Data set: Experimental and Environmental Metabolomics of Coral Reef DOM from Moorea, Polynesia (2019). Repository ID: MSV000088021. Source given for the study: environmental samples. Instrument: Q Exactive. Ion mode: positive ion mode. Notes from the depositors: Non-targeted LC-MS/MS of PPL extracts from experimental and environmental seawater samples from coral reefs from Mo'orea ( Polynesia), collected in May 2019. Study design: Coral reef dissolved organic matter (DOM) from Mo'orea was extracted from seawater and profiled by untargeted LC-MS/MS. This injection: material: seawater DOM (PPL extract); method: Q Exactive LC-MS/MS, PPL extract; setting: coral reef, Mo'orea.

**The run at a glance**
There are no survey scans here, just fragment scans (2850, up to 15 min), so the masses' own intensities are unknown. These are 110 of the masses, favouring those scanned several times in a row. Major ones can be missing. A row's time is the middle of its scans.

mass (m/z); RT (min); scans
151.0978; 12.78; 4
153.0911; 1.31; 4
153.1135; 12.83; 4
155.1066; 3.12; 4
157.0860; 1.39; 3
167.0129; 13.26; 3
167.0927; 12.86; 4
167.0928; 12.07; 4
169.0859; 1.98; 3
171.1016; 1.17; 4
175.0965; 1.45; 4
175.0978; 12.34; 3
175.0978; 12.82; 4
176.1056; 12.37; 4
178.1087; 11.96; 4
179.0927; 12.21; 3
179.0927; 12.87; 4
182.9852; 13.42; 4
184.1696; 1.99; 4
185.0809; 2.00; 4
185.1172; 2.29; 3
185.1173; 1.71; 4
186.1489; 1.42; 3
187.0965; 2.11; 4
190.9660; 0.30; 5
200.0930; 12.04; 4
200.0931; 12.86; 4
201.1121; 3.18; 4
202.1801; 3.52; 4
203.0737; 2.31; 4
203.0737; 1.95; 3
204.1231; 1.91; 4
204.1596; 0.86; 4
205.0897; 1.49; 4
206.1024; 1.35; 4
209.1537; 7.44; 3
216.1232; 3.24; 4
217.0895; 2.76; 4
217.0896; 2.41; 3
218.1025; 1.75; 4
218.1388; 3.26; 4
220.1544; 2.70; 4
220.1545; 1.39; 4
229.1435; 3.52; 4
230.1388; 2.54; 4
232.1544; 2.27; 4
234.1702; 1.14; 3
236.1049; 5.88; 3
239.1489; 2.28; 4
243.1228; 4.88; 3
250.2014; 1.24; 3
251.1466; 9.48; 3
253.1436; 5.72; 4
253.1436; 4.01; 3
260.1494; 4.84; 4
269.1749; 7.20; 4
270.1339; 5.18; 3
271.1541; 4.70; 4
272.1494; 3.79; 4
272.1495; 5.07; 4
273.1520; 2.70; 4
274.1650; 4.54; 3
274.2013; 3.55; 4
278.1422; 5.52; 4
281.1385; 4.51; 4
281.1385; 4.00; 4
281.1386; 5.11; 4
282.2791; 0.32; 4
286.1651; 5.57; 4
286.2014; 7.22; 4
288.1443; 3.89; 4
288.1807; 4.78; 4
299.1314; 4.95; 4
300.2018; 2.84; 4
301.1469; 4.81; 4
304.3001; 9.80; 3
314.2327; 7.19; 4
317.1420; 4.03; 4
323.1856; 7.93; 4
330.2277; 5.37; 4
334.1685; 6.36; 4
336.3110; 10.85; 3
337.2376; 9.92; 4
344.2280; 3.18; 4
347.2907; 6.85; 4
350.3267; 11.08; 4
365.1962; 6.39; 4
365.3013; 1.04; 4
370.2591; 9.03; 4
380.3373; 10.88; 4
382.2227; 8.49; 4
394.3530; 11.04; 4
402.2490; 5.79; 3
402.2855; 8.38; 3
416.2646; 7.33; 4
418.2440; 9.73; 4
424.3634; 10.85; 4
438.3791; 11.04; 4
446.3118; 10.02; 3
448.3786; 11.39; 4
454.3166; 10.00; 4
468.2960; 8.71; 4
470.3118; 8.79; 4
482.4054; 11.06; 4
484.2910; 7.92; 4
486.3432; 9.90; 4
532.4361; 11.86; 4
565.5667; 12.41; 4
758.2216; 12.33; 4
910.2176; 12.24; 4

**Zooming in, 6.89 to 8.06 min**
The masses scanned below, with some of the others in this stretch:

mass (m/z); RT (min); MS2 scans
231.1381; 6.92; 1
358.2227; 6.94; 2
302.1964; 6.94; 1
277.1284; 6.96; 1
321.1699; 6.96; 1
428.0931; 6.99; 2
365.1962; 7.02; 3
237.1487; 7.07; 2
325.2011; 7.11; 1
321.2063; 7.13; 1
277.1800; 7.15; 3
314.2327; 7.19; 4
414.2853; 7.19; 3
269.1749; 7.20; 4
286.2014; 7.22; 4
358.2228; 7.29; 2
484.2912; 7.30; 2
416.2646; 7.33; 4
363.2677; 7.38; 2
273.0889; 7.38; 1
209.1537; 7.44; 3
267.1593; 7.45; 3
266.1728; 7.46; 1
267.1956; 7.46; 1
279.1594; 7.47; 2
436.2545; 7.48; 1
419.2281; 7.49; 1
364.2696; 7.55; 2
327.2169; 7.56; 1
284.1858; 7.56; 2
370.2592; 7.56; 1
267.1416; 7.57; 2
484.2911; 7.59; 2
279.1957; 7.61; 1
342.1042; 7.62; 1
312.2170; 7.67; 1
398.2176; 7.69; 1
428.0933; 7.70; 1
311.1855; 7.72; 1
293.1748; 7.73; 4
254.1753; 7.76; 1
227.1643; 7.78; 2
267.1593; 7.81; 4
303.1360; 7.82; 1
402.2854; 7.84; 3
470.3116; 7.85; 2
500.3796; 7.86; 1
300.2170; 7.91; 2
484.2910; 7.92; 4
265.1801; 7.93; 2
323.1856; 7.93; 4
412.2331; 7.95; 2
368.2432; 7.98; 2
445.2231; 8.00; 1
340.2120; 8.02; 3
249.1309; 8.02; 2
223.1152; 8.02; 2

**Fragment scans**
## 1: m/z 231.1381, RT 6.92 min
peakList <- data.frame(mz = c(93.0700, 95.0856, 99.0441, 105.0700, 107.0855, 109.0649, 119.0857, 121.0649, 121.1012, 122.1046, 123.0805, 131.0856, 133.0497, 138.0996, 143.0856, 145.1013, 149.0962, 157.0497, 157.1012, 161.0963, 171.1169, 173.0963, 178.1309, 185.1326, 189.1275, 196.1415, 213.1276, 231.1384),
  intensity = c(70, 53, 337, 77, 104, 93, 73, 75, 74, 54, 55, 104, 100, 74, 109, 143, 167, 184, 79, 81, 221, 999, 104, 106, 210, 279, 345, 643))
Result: Ion formula C15H19O2+; adduct and structure open. Estimated probability 1.00.
Annotated peaks:
m/z 231.1384 C15H19O2+ precursor
m/z 213.1276 C15H17O+ loss of H2O
m/z 189.1275 C13H17O+ loss of C2H2O
m/z 185.1326 C14H17+ loss of CH2O2
m/z 173.0963 C12H13O+ loss of C3H6O
m/z 171.1169 C13H15+ loss of C2H4O2
m/z 161.0963 C11H13O+ loss of C4H6O
m/z 157.1012 C12H13+ loss of C3H6O2
m/z 143.0856 C11H11+ loss of C4H8O2
m/z 131.0856 C10H11+
m/z 121.0649 C8H9O+
m/z 119.0857 C9H11+
m/z 109.0649 C7H9O+
m/z 107.0855 C8H11+
m/z 105.0700 C8H9+
m/z 99.0441 C5H7O2+
m/z 95.0856 C7H11+
m/z 93.0700 C7H9+

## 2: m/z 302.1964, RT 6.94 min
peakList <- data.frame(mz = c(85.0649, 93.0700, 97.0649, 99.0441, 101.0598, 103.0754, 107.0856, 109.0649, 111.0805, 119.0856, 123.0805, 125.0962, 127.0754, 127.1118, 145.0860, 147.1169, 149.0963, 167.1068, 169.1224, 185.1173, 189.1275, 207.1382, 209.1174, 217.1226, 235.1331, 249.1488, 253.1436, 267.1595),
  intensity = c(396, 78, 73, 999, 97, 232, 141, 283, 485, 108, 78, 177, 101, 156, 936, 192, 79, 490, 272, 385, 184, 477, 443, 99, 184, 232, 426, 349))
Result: C15H28NO5+; most likely C15H24O5 as [M+NH4]+. No structure assigned. Estimated probability 0.99.
Annotated peaks:
m/z 267.1595 C15H23O4+ loss of H2O + NH3
m/z 253.1436 C14H21O4+
m/z 249.1488 C15H21O3+ loss of 2 H2O + NH3
m/z 235.1331 C14H19O3+
m/z 217.1226 C14H17O2+
m/z 209.1174 C12H17O3+
m/z 207.1382 C13H19O2+
m/z 189.1275 C13H17O+
m/z 185.1173 C10H17O3+
m/z 169.1224 C10H17O2+
m/z 147.1169 C11H15+
m/z 127.1118 C8H15O+
m/z 127.0754 C7H11O2+
m/z 119.0856 C9H11+
m/z 111.0805 C7H11O+
m/z 109.0649 C7H9O+
m/z 107.0856 C8H11+
m/z 103.0754 C5H11O2+
m/z 101.0598 C5H9O2+
m/z 99.0441 C5H7O2+
m/z 97.0649 C6H9O+
m/z 93.0700 C7H9+
m/z 85.0649 C5H9O+

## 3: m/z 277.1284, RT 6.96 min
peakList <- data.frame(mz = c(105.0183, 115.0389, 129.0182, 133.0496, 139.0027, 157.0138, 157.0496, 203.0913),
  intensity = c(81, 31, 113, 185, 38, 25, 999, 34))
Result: Putatively Triethyl citrate (C12H20O7, [M+H]+): CCOC(=O)CC(O)(CC(=O)OCC)C(=O)OCC Isomers are not excluded.
Annotated peaks:
m/z 203.0913 C9H15O5+ loss of C3H6O2
m/z 157.0496 C7H9O4+
m/z 133.0496 C5H9O4+
m/z 129.0182 C5H5O4+
m/z 115.0389 C5H7O3+
m/z 105.0183 C3H5O4+

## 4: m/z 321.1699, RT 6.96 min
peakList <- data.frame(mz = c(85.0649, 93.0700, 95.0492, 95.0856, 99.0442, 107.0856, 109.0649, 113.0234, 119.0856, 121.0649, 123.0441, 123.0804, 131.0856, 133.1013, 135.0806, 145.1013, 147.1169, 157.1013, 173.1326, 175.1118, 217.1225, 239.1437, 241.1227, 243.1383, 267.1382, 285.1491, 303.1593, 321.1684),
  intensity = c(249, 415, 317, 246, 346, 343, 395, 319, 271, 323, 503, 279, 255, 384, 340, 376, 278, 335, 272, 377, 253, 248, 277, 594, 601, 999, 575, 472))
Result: C18H25O5+; most likely C18H24O5 as [M+H]+. No structure assigned. Estimated probability 0.72.
Annotated peaks:
m/z 321.1684 C18H25O5+ precursor
m/z 303.1593 C18H23O4+ loss of H2O
m/z 285.1491 C18H21O3+ loss of 2 H2O
m/z 267.1382 C18H19O2+ loss of 3 H2O
m/z 243.1383 C16H19O2+ loss of C2H6O3
m/z 241.1227 C16H17O2+
m/z 239.1437 C17H19O+
m/z 217.1225 C14H17O2+
m/z 175.1118 C12H15O+
m/z 173.1326 C13H17+
m/z 157.1013 C12H13+
m/z 147.1169 C11H15+
m/z 131.0856 C10H11+
m/z 123.0441 C7H7O2+
m/z 121.0649 C8H9O+
m/z 119.0856 C9H11+
m/z 113.0234 C5H5O3+
m/z 109.0649 C7H9O+
m/z 107.0856 C8H11+
m/z 99.0442 C5H7O2+
m/z 95.0856 C7H11+
m/z 95.0492 C6H7O+
m/z 93.0700 C7H9+
m/z 85.0649 C5H9O+

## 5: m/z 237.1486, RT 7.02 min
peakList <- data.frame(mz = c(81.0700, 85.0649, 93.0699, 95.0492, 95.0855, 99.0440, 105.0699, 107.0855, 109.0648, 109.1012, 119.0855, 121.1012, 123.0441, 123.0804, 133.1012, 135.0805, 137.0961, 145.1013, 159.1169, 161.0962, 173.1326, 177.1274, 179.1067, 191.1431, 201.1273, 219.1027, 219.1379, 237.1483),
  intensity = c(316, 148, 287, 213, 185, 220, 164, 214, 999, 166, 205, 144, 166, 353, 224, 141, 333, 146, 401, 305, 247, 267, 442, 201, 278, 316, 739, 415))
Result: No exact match. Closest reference: Dihydroartemisinin, CC1CCC2C(C)C(O)OC3OC4(C)CCC1C32OO4 ([M+H-2H2O]+ 249.1485), shifted by -12.0000 (-C). 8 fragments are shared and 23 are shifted. Ion formula C14H21O3+. The scaffold is a hypothesis.
Annotated peaks:
m/z 237.1483 C14H21O3+ precursor
m/z 219.1379 C14H19O2+ loss of H2O
m/z 201.1273 C14H17O+ loss of 2 H2O
m/z 191.1431 C13H19O+ loss of CH2O2
m/z 179.1067 C11H15O2+ loss of C3H6O
m/z 177.1274 C12H17O+ loss of C2H4O2
m/z 173.1326 C13H17+ loss of CH2O2 + H2O
m/z 161.0962 C11H13O+ loss of C3H8O2
m/z 159.1169 C12H15+ loss of C2H6O3
m/z 137.0961 C9H13O+
m/z 119.0855 C9H11+
m/z 109.1012 C8H13+
m/z 109.0648 C7H9O+
m/z 107.0855 C8H11+
m/z 105.0699 C8H9+
m/z 95.0855 C7H11+
m/z 95.0492 C6H7O+
m/z 93.0699 C7H9+
m/z 85.0649 C5H9O+
m/z 81.0700 C6H9+

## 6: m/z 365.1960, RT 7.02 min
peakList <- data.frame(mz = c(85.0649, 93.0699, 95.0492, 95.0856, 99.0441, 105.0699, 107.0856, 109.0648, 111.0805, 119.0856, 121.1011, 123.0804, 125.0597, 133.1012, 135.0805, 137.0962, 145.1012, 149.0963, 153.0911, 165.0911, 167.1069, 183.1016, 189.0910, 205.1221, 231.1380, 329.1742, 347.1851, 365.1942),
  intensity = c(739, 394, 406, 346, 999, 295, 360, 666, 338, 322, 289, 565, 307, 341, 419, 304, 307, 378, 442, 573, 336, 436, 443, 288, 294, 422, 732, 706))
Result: Ion formula C20H29O6+; adduct and structure open. Estimated probability 0.99.
Annotated peaks:
m/z 365.1942 C20H29O6+ precursor
m/z 347.1851 C20H27O5+ loss of H2O
m/z 329.1742 C20H25O4+ loss of 2 H2O
m/z 231.1380 C15H19O2+
m/z 205.1221 C13H17O2+
m/z 189.0910 C12H13O2+
m/z 183.1016 C10H15O3+
m/z 153.0911 C9H13O2+
m/z 137.0962 C9H13O+
m/z 125.0597 C7H9O2+
m/z 119.0856 C9H11+
m/z 111.0805 C7H11O+
m/z 109.0648 C7H9O+
m/z 107.0856 C8H11+
m/z 105.0699 C8H9+
m/z 99.0441 C5H7O2+
m/z 95.0856 C7H11+
m/z 95.0492 C6H7O+
m/z 93.0699 C7H9+
m/z 85.0649 C5H9O+

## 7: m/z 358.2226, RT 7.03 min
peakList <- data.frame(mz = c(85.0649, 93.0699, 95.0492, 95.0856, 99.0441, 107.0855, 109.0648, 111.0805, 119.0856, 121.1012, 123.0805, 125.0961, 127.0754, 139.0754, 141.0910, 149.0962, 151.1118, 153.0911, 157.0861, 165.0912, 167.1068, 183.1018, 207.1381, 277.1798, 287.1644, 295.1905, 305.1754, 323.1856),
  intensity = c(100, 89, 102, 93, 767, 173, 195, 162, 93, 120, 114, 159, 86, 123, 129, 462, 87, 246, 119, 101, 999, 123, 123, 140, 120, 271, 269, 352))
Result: C18H32NO6+; most likely C18H28O6 as [M+NH4]+. No structure assigned. Estimated probability 0.98.
Annotated peaks:
m/z 323.1856 C18H27O5+ loss of H2O + NH3
m/z 305.1754 C18H25O4+ loss of 2 H2O + NH3
m/z 295.1905 C17H27O4+ loss of CH5NO2
m/z 287.1644 C18H23O3+
m/z 277.1798 C17H25O3+
m/z 207.1381 C13H19O2+
m/z 183.1018 C10H15O3+
m/z 157.0861 C8H13O3+
m/z 153.0911 C9H13O2+
m/z 151.1118 C10H15O+
m/z 141.0910 C8H13O2+
m/z 139.0754 C8H11O2+
m/z 127.0754 C7H11O2+
m/z 119.0856 C9H11+
m/z 111.0805 C7H11O+
m/z 109.0648 C7H9O+
m/z 107.0855 C8H11+
m/z 99.0441 C5H7O2+
m/z 95.0856 C7H11+
m/z 95.0492 C6H7O+
m/z 93.0699 C7H9+
m/z 85.0649 C5H9O+

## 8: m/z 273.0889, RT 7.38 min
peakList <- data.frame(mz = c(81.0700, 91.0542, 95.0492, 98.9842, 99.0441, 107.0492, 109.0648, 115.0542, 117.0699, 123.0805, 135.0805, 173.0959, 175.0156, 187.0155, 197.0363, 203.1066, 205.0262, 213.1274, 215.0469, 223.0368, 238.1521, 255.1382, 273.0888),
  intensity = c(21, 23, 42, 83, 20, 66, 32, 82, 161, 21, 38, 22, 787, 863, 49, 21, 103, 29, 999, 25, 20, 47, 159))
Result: Tentative composition C12H18O5P+. Estimated probability 0.78.
Annotated peaks:
m/z 273.0888 C12H18O5P+ precursor
m/z 215.0469 C9H12O4P+ loss of C3H6O
m/z 205.0262 C7H10O5P+ loss of C5H8
m/z 197.0363 C9H10O3P+ loss of C3H8O2
m/z 187.0155 C7H8O4P+ loss of C5H10O
m/z 175.0156 C6H8O4P+ loss of C6H10O
m/z 117.0699 C9H9+
m/z 115.0542 C9H7+
m/z 107.0492 C7H7O+
m/z 98.9842 H4O4P+
m/z 95.0492 C6H7O+

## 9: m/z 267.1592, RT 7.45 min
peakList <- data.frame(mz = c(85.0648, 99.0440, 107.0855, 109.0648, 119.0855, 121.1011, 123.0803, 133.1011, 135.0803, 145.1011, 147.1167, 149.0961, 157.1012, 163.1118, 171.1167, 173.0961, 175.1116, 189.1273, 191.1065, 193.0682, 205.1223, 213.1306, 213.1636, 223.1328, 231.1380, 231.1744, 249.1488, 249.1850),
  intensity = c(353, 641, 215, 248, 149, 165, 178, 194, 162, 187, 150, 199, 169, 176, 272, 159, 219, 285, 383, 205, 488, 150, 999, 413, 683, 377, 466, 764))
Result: Ion formula C15H23O4+; adduct and structure open. Estimated probability 1.00.
Annotated peaks:
m/z 249.1488 C15H21O3+ loss of H2O
m/z 231.1380 C15H19O2+ loss of 2 H2O
m/z 223.1328 C13H19O3+ loss of C2H4O
m/z 205.1223 C13H17O2+ loss of C2H6O2
m/z 191.1065 C12H15O2+ loss of C3H8O2
m/z 189.1273 C13H17O+ loss of C2H6O3
m/z 175.1116 C12H15O+ loss of C3H8O3
m/z 173.0961 C12H13O+
m/z 171.1167 C13H15+
m/z 163.1118 C11H15O+
m/z 157.1012 C12H13+
m/z 147.1167 C11H15+
m/z 119.0855 C9H11+
m/z 109.0648 C7H9O+
m/z 107.0855 C8H11+
m/z 99.0440 C5H7O2+
m/z 85.0648 C5H9O+

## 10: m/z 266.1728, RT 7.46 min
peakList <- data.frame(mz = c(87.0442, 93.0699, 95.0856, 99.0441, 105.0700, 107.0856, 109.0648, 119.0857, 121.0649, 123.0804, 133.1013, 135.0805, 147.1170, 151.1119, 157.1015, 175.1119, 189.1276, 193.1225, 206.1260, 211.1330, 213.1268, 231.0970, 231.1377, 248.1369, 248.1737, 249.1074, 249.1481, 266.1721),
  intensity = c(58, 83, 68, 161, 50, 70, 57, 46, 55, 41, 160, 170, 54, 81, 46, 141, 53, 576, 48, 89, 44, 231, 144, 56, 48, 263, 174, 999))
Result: C13H25NNaO3+; most likely C13H25NO3 as [M+Na]+. No structure assigned. Another ion of the same compound would help confirm this. Estimated probability 0.80.
Annotated peaks:
m/z 266.1721 C13H25NNaO3+ precursor
m/z 211.1330 C12H19O3+
m/z 193.1225 C12H17O2+
m/z 189.1276 C13H17O+
m/z 175.1119 C12H15O+
m/z 157.1015 C12H13+
m/z 151.1119 C10H15O+
m/z 147.1170 C11H15+
m/z 121.0649 C8H9O+
m/z 119.0857 C9H11+
m/z 109.0648 C7H9O+
m/z 107.0856 C8H11+
m/z 105.0700 C8H9+
m/z 99.0441 C5H7O2+
m/z 95.0856 C7H11+
m/z 93.0699 C7H9+
m/z 87.0442 C4H7O2+

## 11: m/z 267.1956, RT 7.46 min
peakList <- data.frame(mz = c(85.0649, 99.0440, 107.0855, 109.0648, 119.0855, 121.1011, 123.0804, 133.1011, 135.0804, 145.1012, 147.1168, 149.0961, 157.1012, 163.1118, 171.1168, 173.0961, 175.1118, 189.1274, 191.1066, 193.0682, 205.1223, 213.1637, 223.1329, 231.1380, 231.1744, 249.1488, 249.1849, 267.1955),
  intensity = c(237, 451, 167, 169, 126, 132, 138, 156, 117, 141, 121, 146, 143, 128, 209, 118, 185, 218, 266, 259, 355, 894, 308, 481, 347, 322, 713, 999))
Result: C16H27O3+; most likely C16H26O3 as [M+H]+. No structure assigned. Estimated probability 0.87.
Annotated peaks:
m/z 267.1955 C16H27O3+ precursor
m/z 249.1849 C16H25O2+ loss of H2O
m/z 231.1744 C16H23O+ loss of 2 H2O
m/z 223.1329 C13H19O3+ loss of C3H8
m/z 213.1637 C16H21+ loss of 3 H2O
m/z 205.1223 C13H17O2+
m/z 189.1274 C13H17O+
m/z 171.1168 C13H15+
m/z 163.1118 C11H15O+
m/z 147.1168 C11H15+
m/z 119.0855 C9H11+
m/z 109.0648 C7H9O+
m/z 107.0855 C8H11+
m/z 99.0440 C5H7O2+
m/z 85.0649 C5H9O+

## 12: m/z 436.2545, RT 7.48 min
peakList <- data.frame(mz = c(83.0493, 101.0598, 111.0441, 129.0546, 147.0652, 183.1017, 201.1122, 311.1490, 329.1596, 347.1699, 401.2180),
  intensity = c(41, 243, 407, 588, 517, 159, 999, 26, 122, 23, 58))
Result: Tentatively (AA-BD)2 linear, O=C(O)CCCCC(=O)OCCCCOC(=O)CCCCC(=O)OCCCCO (C20H34O9, [M+NH4]+). Estimated probability 0.63. Class: Hydroxy acids and derivatives.
Annotated peaks:
m/z 401.2180 C20H33O8+ loss of H2O + NH3
m/z 201.1122 C10H17O4+
m/z 183.1017 C10H15O3+
m/z 147.0652 C6H11O4+
m/z 129.0546 C6H9O3+
m/z 111.0441 C6H7O2+
m/z 101.0598 C5H9O2+
m/z 83.0493 C5H7O+
Candidates for C20H34O9 [M+NH4]+, with the chance of each:
(AA-BD)2 linear, O=C(O)CCCCC(=O)OCCCCOC(=O)CCCCC(=O)OCCCCO (63%)
none of these (37%)

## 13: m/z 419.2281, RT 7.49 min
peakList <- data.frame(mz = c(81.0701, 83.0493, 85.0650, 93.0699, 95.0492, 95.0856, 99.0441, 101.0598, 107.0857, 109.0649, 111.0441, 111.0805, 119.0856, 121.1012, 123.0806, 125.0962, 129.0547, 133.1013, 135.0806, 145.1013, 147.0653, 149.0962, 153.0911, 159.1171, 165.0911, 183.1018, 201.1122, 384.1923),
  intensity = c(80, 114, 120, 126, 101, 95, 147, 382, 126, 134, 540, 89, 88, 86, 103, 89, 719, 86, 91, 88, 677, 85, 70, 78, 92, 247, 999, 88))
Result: Appears at about the same time as scan 12, and the two masses fit one molecule, C20H34O9, as [M+NH4]+ there and [M+H]+ here. Tentatively (AA-BD)2 linear, O=C(O)CCCCC(=O)OCCCCOC(=O)CCCCC(=O)OCCCCO (C20H34O9, [M+H]+). Estimated probability 0.57.
Annotated peaks:
m/z 201.1122 C10H17O4+
m/z 183.1018 C10H15O3+
m/z 159.1171 C12H15+
m/z 153.0911 C9H13O2+
m/z 147.0653 C6H11O4+
m/z 129.0547 C6H9O3+
m/z 119.0856 C9H11+
m/z 111.0805 C7H11O+
m/z 111.0441 C6H7O2+
m/z 109.0649 C7H9O+
m/z 107.0857 C8H11+
m/z 101.0598 C5H9O2+
m/z 99.0441 C5H7O2+
m/z 95.0856 C7H11+
m/z 95.0492 C6H7O+
m/z 93.0699 C7H9+
m/z 85.0650 C5H9O+
m/z 83.0493 C5H7O+
m/z 81.0701 C6H9+
Candidates for C20H34O9 [M+H]+, with the chance of each:
(AA-BD)2 linear, O=C(O)CCCCC(=O)OCCCCOC(=O)CCCCC(=O)OCCCCO (57%)
none of these (43%)

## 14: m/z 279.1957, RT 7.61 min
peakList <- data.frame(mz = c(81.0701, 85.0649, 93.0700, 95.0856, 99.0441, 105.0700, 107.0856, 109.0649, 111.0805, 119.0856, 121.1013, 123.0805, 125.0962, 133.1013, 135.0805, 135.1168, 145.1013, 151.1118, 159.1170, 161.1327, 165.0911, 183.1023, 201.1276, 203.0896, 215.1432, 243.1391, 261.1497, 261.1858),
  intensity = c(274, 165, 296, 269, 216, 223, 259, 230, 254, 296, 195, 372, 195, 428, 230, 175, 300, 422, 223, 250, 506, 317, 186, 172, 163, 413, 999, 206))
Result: Ion formula C17H27O3+; adduct and structure open. Estimated probability 0.98.
Annotated peaks:
m/z 261.1858 C17H25O2+ loss of H2O
m/z 215.1432 C15H19O+
m/z 201.1276 C14H17O+
m/z 183.1023 C10H15O3+ loss of C7H12
m/z 161.1327 C12H17+
m/z 159.1170 C12H15+
m/z 151.1118 C10H15O+
m/z 135.1168 C10H15+
m/z 119.0856 C9H11+
m/z 111.0805 C7H11O+
m/z 109.0649 C7H9O+
m/z 107.0856 C8H11+
m/z 105.0700 C8H9+
m/z 99.0441 C5H7O2+
m/z 95.0856 C7H11+
m/z 93.0700 C7H9+
m/z 85.0649 C5H9O+
m/z 81.0701 C6H9+

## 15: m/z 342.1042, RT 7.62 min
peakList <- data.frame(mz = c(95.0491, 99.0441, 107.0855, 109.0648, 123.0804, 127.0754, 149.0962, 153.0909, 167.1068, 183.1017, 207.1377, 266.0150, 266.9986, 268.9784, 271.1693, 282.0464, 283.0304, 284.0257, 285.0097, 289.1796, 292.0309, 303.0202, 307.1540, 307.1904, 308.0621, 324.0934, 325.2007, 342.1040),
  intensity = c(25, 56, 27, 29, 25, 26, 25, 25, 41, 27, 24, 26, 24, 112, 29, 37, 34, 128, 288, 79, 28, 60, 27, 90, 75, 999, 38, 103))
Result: Precursor loses H2O to 324.0934. Low-mass fragments fit 99.0441 C5H7O2+.

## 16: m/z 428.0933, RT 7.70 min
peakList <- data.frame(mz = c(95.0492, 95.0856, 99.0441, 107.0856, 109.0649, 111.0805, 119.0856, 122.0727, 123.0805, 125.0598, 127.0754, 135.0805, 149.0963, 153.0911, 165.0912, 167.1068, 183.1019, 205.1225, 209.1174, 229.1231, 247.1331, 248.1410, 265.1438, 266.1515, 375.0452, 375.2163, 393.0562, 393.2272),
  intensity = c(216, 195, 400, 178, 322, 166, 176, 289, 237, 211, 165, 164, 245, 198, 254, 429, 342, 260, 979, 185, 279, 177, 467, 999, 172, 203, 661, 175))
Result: Precursor loses H2O + NH3 to 393.0562. Low-mass fragments fit 153.0911 C9H13O2+, 127.0754 C7H11O2+, 125.0598 C7H9O2+, 119.0856 C9H11+, 111.0805 C7H11O+, 109.0649 C7H9O+, 107.0856 C8H11+, 99.0441 C5H7O2+, 95.0856 C7H11+, 95.0492 C6H7O+.

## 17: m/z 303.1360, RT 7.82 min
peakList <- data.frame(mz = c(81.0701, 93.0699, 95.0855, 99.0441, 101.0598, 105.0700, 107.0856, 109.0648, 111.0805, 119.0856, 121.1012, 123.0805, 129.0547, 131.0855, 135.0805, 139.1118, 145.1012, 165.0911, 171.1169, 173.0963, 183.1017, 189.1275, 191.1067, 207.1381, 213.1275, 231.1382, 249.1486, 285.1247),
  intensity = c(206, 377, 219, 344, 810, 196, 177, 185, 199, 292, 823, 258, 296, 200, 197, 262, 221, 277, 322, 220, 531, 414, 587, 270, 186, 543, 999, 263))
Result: Tentative composition C16H24KO3+. Another ion of the same compound would help confirm this. Estimated probability 0.72.
Annotated peaks:
m/z 285.1247 C16H22KO2+ loss of H2O
m/z 249.1486 C15H21O3+ loss of CH3K
m/z 231.1382 C15H19O2+
m/z 213.1275 C15H17O+
m/z 207.1381 C13H19O2+ loss of C3H5KO
m/z 191.1067 C12H15O2+
m/z 189.1275 C13H17O+
m/z 183.1017 C10H15O3+
m/z 173.0963 C12H13O+
m/z 171.1169 C13H15+
m/z 139.1118 C9H15O+
m/z 131.0855 C10H11+
m/z 129.0547 C6H9O3+
m/z 119.0856 C9H11+
m/z 111.0805 C7H11O+
m/z 109.0648 C7H9O+
m/z 107.0856 C8H11+
m/z 105.0700 C8H9+
m/z 101.0598 C5H9O2+
m/z 99.0441 C5H7O2+
m/z 95.0855 C7H11+
m/z 93.0699 C7H9+
m/z 81.0701 C6H9+

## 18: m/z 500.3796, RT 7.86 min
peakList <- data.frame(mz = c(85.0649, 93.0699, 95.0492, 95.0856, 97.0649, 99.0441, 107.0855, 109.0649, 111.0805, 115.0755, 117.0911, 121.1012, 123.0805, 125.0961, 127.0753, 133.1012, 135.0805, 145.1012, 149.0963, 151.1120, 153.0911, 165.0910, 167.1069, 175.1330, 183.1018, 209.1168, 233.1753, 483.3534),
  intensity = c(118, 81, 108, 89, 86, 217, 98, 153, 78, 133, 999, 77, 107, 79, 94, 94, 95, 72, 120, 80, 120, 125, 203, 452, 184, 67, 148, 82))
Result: [M+NH4]+ of C24H50O9; a weak lead is PPG (8), CC(O)COC(C)COC(C)COC(C)COC(C)COC(C)COC(C)COC(C)CO or something close to it. Estimated probability 0.56.
Annotated peaks:
m/z 483.3534 C24H51O9+ loss of NH3
m/z 233.1753 C12H25O4+
m/z 209.1168 C12H17O3+
m/z 183.1018 C10H15O3+
m/z 175.1330 C9H19O3+
m/z 153.0911 C9H13O2+
m/z 151.1120 C10H15O+
m/z 127.0753 C7H11O2+
m/z 117.0911 C6H13O2+
m/z 115.0755 C6H11O2+
m/z 111.0805 C7H11O+
m/z 109.0649 C7H9O+
m/z 107.0855 C8H11+
m/z 99.0441 C5H7O2+
m/z 97.0649 C6H9O+
m/z 95.0856 C7H11+
m/z 95.0492 C6H7O+
m/z 93.0699 C7H9+
m/z 85.0649 C5H9O+
Candidates for C24H50O9 [M+NH4]+, with the chance of each:
PPG (8), CC(O)COC(C)COC(C)COC(C)COC(C)COC(C)COC(C)COC(C)CO (22%)
CC(O)COC(C)COC(C)COC(C)COCC(C)OCC(C)OCC(C)OCC(C)O (4%)
OCCCOCCCOCCCOCCCOCCCOCCCOCCCOCCCO (3%)
none of these (71%)

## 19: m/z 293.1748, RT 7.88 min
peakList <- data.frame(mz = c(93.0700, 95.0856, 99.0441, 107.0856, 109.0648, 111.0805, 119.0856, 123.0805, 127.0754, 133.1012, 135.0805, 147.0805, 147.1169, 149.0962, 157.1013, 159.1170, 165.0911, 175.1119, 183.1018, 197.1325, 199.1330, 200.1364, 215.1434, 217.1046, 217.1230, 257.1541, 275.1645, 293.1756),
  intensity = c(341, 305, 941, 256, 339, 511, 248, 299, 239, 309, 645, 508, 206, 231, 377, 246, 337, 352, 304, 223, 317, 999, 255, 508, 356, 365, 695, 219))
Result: Ion formula C17H25O4+; adduct and structure open. Estimated probability 0.99.
Annotated peaks:
m/z 293.1756 C17H25O4+ precursor
m/z 275.1645 C17H23O3+ loss of H2O
m/z 257.1541 C17H21O2+ loss of 2 H2O
m/z 217.1230 C14H17O2+ loss of C3H8O2
m/z 215.1434 C15H19O+ loss of C2H6O3
m/z 199.1330 C11H19O3+ loss of C6H6O
m/z 197.1325 C15H17+
m/z 183.1018 C10H15O3+
m/z 175.1119 C12H15O+
m/z 159.1170 C12H15+
m/z 157.1013 C12H13+
m/z 147.1169 C11H15+
m/z 147.0805 C10H11O+
m/z 127.0754 C7H11O2+
m/z 119.0856 C9H11+
m/z 111.0805 C7H11O+
m/z 109.0648 C7H9O+
m/z 107.0856 C8H11+
m/z 99.0441 C5H7O2+
m/z 95.0856 C7H11+
m/z 93.0700 C7H9+

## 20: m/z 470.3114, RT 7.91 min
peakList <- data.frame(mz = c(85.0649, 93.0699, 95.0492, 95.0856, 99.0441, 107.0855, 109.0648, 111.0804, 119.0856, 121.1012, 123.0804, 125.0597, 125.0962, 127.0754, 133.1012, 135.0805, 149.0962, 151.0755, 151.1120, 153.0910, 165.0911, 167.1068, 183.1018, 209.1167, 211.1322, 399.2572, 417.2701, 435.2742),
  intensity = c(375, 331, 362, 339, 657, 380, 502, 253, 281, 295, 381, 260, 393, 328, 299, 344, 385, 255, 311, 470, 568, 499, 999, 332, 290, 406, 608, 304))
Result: C25H44NO7+; most likely C25H40O7 as [M+NH4]+. No structure assigned. Estimated probability 0.89.
Annotated peaks:
m/z 435.2742 C25H39O6+ loss of H2O + NH3
m/z 211.1322 C12H19O3+
m/z 209.1167 C12H17O3+
m/z 183.1018 C10H15O3+
m/z 153.0910 C9H13O2+
m/z 151.1120 C10H15O+
m/z 151.0755 C9H11O2+
m/z 127.0754 C7H11O2+
m/z 125.0597 C7H9O2+
m/z 119.0856 C9H11+
m/z 111.0804 C7H11O+
m/z 109.0648 C7H9O+
m/z 107.0855 C8H11+
m/z 99.0441 C5H7O2+
m/z 95.0856 C7H11+
m/z 95.0492 C6H7O+
m/z 93.0699 C7H9+
m/z 85.0649 C5H9O+

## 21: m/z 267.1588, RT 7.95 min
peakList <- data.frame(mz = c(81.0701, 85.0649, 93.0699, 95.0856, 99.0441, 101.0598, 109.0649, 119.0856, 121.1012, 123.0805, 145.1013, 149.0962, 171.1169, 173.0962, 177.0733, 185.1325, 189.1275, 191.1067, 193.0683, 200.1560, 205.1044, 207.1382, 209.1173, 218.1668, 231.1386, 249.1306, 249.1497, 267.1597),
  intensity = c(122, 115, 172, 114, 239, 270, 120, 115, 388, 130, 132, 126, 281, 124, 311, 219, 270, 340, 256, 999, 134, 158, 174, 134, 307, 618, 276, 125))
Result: Ion formula C15H23O4+; adduct and structure open. Estimated probability 1.00.
Annotated peaks:
m/z 267.1597 C15H23O4+ precursor
m/z 249.1497 C15H21O3+ loss of H2O
m/z 231.1386 C15H19O2+ loss of 2 H2O
m/z 209.1173 C12H17O3+ loss of C3H6O
m/z 207.1382 C13H19O2+ loss of C2H4O2
m/z 191.1067 C12H15O2+ loss of C3H8O2
m/z 189.1275 C13H17O+ loss of C2H6O3
m/z 185.1325 C14H17+
m/z 173.0962 C12H13O+
m/z 171.1169 C13H15+
m/z 119.0856 C9H11+
m/z 109.0649 C7H9O+
m/z 101.0598 C5H9O2+
m/z 99.0441 C5H7O2+
m/z 95.0856 C7H11+
m/z 93.0699 C7H9+
m/z 85.0649 C5H9O+
m/z 81.0701 C6H9+

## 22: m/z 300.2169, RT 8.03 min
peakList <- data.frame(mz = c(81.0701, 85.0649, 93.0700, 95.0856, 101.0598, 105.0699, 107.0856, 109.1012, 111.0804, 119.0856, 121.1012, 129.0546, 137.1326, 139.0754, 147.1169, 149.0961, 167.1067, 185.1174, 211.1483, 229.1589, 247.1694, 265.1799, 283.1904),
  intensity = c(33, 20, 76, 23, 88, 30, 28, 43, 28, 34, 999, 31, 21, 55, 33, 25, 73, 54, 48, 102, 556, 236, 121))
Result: C16H30NO4+; most likely C16H26O4 as [M+NH4]+. No structure assigned. Estimated probability 0.99.
Annotated peaks:
m/z 283.1904 C16H27O4+ loss of NH3
m/z 265.1799 C16H25O3+ loss of H2O + NH3
m/z 247.1694 C16H23O2+ loss of 2 H2O + NH3
m/z 229.1589 C16H21O+
m/z 211.1483 C16H19+
m/z 185.1174 C10H17O3+
m/z 139.0754 C8H11O2+
m/z 109.1012 C8H13+
m/z 101.0598 C5H9O2+
m/z 93.0700 C7H9+

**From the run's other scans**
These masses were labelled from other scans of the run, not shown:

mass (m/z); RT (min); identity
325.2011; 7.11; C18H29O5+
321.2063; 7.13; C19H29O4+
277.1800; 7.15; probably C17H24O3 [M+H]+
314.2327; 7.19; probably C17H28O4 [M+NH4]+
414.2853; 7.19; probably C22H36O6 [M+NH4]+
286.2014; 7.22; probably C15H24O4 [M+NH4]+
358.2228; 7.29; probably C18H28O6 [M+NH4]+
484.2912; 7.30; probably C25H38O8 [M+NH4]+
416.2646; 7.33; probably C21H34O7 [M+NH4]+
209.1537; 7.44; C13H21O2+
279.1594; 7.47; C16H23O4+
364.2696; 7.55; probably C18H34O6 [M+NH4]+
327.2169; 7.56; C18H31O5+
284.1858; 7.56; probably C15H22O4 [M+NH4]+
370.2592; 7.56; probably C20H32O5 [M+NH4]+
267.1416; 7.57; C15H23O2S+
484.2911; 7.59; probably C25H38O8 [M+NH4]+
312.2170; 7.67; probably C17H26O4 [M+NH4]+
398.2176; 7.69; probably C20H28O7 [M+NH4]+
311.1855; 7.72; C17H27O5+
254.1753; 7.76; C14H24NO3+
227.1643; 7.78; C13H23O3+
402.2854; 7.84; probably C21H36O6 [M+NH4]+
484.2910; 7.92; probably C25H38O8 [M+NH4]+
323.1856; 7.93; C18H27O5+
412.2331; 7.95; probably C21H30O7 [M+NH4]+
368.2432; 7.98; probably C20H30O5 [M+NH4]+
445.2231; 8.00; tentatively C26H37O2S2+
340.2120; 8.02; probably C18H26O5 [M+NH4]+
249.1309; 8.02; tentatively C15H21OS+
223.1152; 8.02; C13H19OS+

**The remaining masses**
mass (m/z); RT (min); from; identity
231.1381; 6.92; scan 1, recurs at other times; C15H19O2+ (perhaps background, or a peak's tail)
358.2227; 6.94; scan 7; probably C18H28O6 [M+NH4]+
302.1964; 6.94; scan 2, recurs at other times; probably C15H24O5 [M+NH4]+ (perhaps background, or a peak's tail)
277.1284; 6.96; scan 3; putatively Triethyl citrate, C12H20O7 [M+H]+, usually a lab contaminant
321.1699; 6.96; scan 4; probably C18H24O5 [M+H]+
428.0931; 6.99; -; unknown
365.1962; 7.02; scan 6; C20H29O6+
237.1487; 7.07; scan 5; C14H21O3+
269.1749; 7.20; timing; probably [M+H]+ of the molecule that gives 286.2014 (C15H24O4)
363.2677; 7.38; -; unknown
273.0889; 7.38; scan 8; tentatively C12H18O5P+
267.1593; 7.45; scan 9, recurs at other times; C15H23O4+ (perhaps background, or a peak's tail)
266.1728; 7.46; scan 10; probably C13H25NO3 [M+Na]+
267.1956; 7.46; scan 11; probably C16H26O3 [M+H]+
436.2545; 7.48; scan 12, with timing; probably [M+NH4]+ of the molecule that gives 419.2281 (tentatively (AA-BD)2 linear), usually a lab contaminant
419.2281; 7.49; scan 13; tentatively (AA-BD)2 linear, C20H34O9 [M+H]+, usually a lab contaminant
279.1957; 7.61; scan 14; C17H27O3+
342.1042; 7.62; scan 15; unknown
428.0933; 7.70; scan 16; unknown
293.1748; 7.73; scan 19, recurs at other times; C17H25O4+ (perhaps background, or a peak's tail)
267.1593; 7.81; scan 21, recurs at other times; C15H23O4+ (perhaps background, or a peak's tail)
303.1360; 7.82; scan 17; tentatively C16H24KO3+
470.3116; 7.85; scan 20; probably C25H40O7 [M+NH4]+
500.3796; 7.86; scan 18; tentatively PPG (8) or an isomer, C24H50O9 [M+NH4]+, usually a lab contaminant
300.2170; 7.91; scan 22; probably C16H26O4 [M+NH4]+
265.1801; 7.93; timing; probably [M+H-H2O]+ of the molecule that gives 300.2170 (C16H26O4)

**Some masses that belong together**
- At 7.22 min, 2 masses probably come from one molecule, C15H24O4: 286.2014 [M+NH4]+ and 269.1749 [M+H]+.
- At 7.49 min, 2 masses probably come from one molecule, tentatively (AA-BD)2 linear (C20H34O9), usually a lab contaminant: 419.2281 [M+H]+ and 436.2545 [M+NH4]+.
- At 7.91 min, 2 masses probably come from one molecule, C16H26O4: 300.2170 [M+NH4]+ and 265.1801 [M+H-H2O]+.